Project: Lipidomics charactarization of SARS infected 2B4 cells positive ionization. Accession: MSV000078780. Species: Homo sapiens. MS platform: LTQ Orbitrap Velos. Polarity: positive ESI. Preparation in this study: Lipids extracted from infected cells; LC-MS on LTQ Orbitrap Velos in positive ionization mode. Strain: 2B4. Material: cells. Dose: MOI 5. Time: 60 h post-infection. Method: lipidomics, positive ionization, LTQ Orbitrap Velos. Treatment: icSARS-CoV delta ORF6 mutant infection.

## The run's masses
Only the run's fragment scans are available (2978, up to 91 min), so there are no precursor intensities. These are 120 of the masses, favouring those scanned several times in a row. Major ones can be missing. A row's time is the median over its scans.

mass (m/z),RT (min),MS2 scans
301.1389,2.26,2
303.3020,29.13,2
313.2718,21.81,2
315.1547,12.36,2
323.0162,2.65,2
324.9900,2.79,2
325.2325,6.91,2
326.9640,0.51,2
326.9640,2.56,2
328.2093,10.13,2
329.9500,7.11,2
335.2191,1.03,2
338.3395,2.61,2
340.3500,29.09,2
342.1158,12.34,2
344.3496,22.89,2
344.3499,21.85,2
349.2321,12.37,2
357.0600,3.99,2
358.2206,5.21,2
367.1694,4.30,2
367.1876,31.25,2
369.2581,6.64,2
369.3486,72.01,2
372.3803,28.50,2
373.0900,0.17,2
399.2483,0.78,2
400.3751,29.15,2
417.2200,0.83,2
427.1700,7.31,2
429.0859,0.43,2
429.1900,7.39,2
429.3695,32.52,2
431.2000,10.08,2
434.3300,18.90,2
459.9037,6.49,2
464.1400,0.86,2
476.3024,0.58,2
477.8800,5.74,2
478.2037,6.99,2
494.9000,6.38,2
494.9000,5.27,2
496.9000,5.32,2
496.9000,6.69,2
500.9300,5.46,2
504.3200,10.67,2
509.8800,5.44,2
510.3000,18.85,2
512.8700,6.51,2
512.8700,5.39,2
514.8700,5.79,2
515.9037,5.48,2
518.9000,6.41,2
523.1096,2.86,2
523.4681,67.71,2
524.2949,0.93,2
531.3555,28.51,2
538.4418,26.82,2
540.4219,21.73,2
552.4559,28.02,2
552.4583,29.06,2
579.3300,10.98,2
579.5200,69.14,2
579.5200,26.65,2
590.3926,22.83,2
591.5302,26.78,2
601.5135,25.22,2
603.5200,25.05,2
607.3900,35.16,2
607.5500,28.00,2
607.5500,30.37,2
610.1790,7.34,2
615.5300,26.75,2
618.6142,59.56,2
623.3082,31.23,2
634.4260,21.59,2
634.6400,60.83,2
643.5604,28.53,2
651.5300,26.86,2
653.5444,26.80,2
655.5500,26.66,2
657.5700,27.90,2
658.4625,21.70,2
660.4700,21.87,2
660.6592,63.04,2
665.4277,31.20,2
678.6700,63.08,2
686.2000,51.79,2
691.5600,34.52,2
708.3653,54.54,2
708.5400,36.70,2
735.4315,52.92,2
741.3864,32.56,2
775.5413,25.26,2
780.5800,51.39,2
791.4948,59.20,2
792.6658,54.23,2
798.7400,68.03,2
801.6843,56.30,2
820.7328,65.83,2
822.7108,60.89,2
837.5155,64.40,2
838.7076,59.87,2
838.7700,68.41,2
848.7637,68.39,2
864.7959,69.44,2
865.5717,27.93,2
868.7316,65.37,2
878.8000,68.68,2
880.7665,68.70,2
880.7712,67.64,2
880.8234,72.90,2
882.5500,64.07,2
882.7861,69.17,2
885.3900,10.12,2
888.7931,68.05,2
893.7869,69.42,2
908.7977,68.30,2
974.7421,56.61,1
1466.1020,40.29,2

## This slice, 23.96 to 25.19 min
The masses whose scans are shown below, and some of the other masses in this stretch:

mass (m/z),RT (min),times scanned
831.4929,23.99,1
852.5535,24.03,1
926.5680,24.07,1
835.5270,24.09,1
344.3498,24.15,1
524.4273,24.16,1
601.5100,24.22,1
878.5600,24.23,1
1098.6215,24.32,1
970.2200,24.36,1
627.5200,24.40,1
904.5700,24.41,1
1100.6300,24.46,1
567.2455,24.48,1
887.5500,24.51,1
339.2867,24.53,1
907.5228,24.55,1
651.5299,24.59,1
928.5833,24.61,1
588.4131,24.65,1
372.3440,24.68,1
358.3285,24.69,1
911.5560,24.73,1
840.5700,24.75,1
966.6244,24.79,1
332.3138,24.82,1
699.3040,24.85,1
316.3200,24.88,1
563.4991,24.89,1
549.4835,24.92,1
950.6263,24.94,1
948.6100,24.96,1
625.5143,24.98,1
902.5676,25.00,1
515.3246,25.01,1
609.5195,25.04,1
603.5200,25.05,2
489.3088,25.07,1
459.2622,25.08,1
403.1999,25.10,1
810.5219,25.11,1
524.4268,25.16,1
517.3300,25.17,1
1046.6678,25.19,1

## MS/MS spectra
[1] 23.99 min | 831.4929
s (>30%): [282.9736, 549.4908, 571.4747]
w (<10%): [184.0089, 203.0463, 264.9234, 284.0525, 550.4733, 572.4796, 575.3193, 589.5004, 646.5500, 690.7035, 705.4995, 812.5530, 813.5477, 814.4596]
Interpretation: Tentatively the lipid PI 32:1 (C41H77O13P, [M+Na]+). Another ion of the same compound would help confirm this. Confidence 0.56.

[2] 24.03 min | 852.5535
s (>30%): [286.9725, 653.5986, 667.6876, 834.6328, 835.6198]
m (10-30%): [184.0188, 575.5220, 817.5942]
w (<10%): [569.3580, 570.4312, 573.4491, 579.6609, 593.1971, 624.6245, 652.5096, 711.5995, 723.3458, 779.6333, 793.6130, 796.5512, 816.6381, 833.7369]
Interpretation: Tentative composition C43H83NO13P+. Another ion of the same compound would help confirm this.

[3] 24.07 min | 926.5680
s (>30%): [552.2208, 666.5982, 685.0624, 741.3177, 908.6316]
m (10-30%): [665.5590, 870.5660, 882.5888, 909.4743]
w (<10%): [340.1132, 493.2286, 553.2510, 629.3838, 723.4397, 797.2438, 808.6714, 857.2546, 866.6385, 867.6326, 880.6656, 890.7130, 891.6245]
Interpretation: Tentative composition C49H85NO13P+. A better scan would help confirm this.

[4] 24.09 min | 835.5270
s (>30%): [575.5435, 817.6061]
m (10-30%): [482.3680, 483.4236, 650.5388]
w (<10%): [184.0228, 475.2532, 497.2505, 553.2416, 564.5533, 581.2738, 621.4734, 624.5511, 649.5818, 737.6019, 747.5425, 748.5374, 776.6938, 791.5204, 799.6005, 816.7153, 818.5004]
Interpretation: Tentative composition C43H80O13P+. A better scan would help confirm this.

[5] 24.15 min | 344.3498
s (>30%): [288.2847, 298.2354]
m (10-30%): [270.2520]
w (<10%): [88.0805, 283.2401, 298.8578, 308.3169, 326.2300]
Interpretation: Ion formula C21H46NO2+; adduct and structure open. A better scan would help confirm this. Some main peaks are unassigned, so the spectrum may be mixed.

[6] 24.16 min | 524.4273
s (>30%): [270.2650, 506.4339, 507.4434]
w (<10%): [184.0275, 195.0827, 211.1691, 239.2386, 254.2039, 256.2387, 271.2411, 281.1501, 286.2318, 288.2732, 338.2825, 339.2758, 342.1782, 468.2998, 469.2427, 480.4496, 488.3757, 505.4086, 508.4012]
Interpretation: Tentative composition C31H58NO5+. A better scan would help confirm this.

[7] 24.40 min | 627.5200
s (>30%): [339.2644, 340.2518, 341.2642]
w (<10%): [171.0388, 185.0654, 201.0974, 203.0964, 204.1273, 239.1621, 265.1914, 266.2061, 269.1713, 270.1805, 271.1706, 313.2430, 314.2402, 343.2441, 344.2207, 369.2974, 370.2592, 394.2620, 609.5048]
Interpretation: Tentative composition C41H69O4+. What was isolated is the M+2 isotope of that ion.

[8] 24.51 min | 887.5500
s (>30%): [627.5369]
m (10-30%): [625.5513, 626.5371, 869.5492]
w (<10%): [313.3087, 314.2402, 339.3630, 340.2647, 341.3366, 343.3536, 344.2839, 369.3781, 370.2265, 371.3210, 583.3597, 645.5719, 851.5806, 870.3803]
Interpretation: Tentative composition C47H82O13P+. What was isolated is the M+2 isotope of that ion.

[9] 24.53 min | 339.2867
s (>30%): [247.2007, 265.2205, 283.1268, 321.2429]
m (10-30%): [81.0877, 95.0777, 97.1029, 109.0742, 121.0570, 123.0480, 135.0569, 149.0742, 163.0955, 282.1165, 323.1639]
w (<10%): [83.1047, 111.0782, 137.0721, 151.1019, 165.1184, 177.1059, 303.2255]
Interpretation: Tentative composition C21H39O3+. A better scan would help confirm this. Some main peaks are unassigned, so the spectrum may be mixed.

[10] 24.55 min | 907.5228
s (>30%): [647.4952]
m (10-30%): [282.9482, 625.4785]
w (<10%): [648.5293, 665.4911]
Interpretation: Likely formula C47H81O13P ([M+Na]+, ion C47H81NaO13P+). A better scan would help confirm this. Confidence 0.74.

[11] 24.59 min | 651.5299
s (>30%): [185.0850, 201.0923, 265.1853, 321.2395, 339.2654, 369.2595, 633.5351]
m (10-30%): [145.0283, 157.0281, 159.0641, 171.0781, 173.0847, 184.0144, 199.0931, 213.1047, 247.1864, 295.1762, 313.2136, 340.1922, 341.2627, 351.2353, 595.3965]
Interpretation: Ion formula C43H71O4+; adduct and structure open. A better scan would help confirm this.

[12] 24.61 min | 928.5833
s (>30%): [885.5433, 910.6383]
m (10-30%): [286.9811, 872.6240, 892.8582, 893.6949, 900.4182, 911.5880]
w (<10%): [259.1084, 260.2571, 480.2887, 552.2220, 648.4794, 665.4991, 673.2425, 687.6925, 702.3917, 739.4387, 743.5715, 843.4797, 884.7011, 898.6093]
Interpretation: Tentative composition C49H87NO13P+. A better scan would help confirm this. Some main peaks are unassigned, so the spectrum may be mixed.

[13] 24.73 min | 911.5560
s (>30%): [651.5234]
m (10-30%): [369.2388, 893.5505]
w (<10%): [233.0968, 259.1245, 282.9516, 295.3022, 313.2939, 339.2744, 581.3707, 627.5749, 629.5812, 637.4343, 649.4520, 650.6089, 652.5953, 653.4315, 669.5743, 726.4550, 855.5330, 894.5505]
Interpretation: Probably PI 40:6, C49H83O13P, as [M+H]+. Confidence 0.79.

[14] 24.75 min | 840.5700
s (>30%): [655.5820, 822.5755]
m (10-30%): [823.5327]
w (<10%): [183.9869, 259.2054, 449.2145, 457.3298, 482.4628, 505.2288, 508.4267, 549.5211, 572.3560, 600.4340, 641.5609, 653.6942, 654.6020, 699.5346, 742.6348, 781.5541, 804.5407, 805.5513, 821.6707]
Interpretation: Tentative composition C46H83NO10P+. A better scan would help confirm this. Confidence 0.73.

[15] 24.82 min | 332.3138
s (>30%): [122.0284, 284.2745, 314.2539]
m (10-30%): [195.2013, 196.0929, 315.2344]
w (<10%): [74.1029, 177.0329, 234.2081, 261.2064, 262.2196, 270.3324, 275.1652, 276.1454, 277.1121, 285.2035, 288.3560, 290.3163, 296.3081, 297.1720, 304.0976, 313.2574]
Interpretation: Ion formula C19H42NO3+; adduct and structure open. A better scan would help confirm this.

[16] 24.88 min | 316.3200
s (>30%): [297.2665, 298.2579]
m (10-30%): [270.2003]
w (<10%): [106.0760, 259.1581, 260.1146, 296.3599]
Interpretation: Tentative composition C19H42NO2+.

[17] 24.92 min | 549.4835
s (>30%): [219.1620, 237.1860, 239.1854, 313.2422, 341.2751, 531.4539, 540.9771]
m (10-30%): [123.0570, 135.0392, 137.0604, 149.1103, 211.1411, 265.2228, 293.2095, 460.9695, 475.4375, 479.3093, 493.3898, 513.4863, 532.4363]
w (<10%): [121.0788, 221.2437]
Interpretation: Ion formula C35H65O4+; adduct and structure open. A better scan would help confirm this.

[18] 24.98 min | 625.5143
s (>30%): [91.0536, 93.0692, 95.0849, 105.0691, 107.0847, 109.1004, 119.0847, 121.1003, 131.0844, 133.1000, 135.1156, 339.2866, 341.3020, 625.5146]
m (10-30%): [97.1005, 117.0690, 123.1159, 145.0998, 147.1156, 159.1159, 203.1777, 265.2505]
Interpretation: Likely formula C41H70O5 ([M+H-H2O]+, ion C41H69O4+). Confidence 0.98. Class: Glycerolipids.

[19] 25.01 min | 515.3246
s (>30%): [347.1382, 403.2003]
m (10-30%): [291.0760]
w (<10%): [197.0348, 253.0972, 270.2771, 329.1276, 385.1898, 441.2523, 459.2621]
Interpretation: Likely formula C31H47O4P ([M+H]+, ion C31H48O4P+). Confidence 0.82.

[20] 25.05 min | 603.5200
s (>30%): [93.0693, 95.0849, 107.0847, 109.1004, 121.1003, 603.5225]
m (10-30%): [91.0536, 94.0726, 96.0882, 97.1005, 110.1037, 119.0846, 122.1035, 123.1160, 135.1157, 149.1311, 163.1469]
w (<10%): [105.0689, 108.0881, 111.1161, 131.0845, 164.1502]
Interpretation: By mass alone: 121.1003 C9H13+, 109.1004 C8H13+, 107.0847 C8H11+, 95.0849 C7H11+, 93.0693 C7H9+. Tentative formulas, best first: C41H67N2O+, score 0.17. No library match.

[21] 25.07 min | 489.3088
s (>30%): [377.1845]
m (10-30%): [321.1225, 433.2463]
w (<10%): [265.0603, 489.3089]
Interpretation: Likely formula C29H45O4P ([M+H]+, ion C29H46O4P+). Confidence 0.92.
Candidates for C29H45O4P [M+H]+, with the chance of each: 24% bis(2,4-ditert-butylphenyl) methyl phosphate, COP(=O)(Oc1ccc(C(C)(C)C)cc1C(C)(C)C)Oc1ccc(C(C)(C)C)cc1C(C)(C)C; 76% other

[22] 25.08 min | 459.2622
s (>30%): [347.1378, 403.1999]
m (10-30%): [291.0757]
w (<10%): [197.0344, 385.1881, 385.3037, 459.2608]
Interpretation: Tentative composition C27H40O4P+. Confidence 0.54.

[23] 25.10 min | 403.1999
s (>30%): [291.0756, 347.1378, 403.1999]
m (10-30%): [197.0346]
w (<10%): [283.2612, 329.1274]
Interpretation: Precursor loses C4H8 to 347.1378. Tentative composition C23H32O4P+. Confidence 0.60.
Candidates for C23H31O4P [M+H]+, with the chance of each: 31% Cc1cc2c(c(C(C)(C)C)c1)OP(=O)(O)Oc1c(cc(C)cc1C(C)(C)C)C2; 69% other

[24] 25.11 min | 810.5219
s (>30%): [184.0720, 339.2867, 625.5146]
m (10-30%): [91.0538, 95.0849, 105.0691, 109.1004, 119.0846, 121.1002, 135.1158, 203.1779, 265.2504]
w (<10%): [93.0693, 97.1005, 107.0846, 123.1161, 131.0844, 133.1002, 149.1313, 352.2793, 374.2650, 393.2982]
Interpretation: Lipid: PS 38:5 (C44H76NO10P, [M+H]+).

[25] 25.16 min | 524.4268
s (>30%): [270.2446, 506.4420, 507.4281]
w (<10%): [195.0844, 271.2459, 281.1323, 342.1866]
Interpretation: Tentative composition C31H58NO5+. A better scan would help confirm this.

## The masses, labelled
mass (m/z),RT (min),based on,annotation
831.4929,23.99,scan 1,"tentatively PI 32:1, C41H77O13P [M+Na]+"
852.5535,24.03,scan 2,tentatively C43H83NO13P+
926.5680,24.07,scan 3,tentatively C49H85NO13P+
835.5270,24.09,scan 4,tentatively C43H80O13P+
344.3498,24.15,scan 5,probably C21H46NO2+ (the spectrum may be mixed)
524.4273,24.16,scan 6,tentatively C31H58NO5+
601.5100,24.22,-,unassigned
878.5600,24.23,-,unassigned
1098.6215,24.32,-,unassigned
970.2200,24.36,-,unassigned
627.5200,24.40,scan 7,perhaps an isotope peak of C41H69O4+
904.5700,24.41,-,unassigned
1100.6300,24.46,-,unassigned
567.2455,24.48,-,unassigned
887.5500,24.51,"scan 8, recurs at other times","perhaps an isotope peak of C47H82O13P+ (perhaps background, or a peak's tail)"
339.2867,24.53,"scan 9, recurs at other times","tentatively C21H39O3+ (the spectrum may be mixed) (perhaps background, or a peak's tail)"
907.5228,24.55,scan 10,probably C47H81O13P [M+Na]+
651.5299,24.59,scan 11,probably C43H71O4+
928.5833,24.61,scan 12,tentatively C49H87NO13P+ (the spectrum may be mixed)
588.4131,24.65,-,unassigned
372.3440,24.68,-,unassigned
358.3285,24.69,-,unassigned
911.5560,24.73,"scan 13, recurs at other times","likely PI 40:6, C49H83O13P [M+H]+ (perhaps background, or a peak's tail)"
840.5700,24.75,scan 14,tentatively C46H83NO10P+
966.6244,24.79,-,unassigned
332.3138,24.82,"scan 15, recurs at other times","probably C19H42NO3+ (perhaps background, or a peak's tail)"
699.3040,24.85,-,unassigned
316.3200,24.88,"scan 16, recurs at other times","tentatively C19H42NO2+ (perhaps background, or a peak's tail)"
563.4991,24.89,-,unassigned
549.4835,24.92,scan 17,probably C35H65O4+
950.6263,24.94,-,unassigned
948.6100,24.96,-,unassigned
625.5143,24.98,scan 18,probably C41H70O5 [M+H-H2O]+
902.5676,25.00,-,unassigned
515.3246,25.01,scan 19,probably C31H47O4P [M+H]+
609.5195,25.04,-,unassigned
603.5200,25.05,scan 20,unassigned
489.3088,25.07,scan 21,probably C29H45O4P [M+H]+
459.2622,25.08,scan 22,tentatively C27H40O4P+
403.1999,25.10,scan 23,tentatively C23H32O4P+
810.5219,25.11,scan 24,"PS 38:5, C44H76NO10P [M+H]+"
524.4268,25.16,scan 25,tentatively C31H58NO5+
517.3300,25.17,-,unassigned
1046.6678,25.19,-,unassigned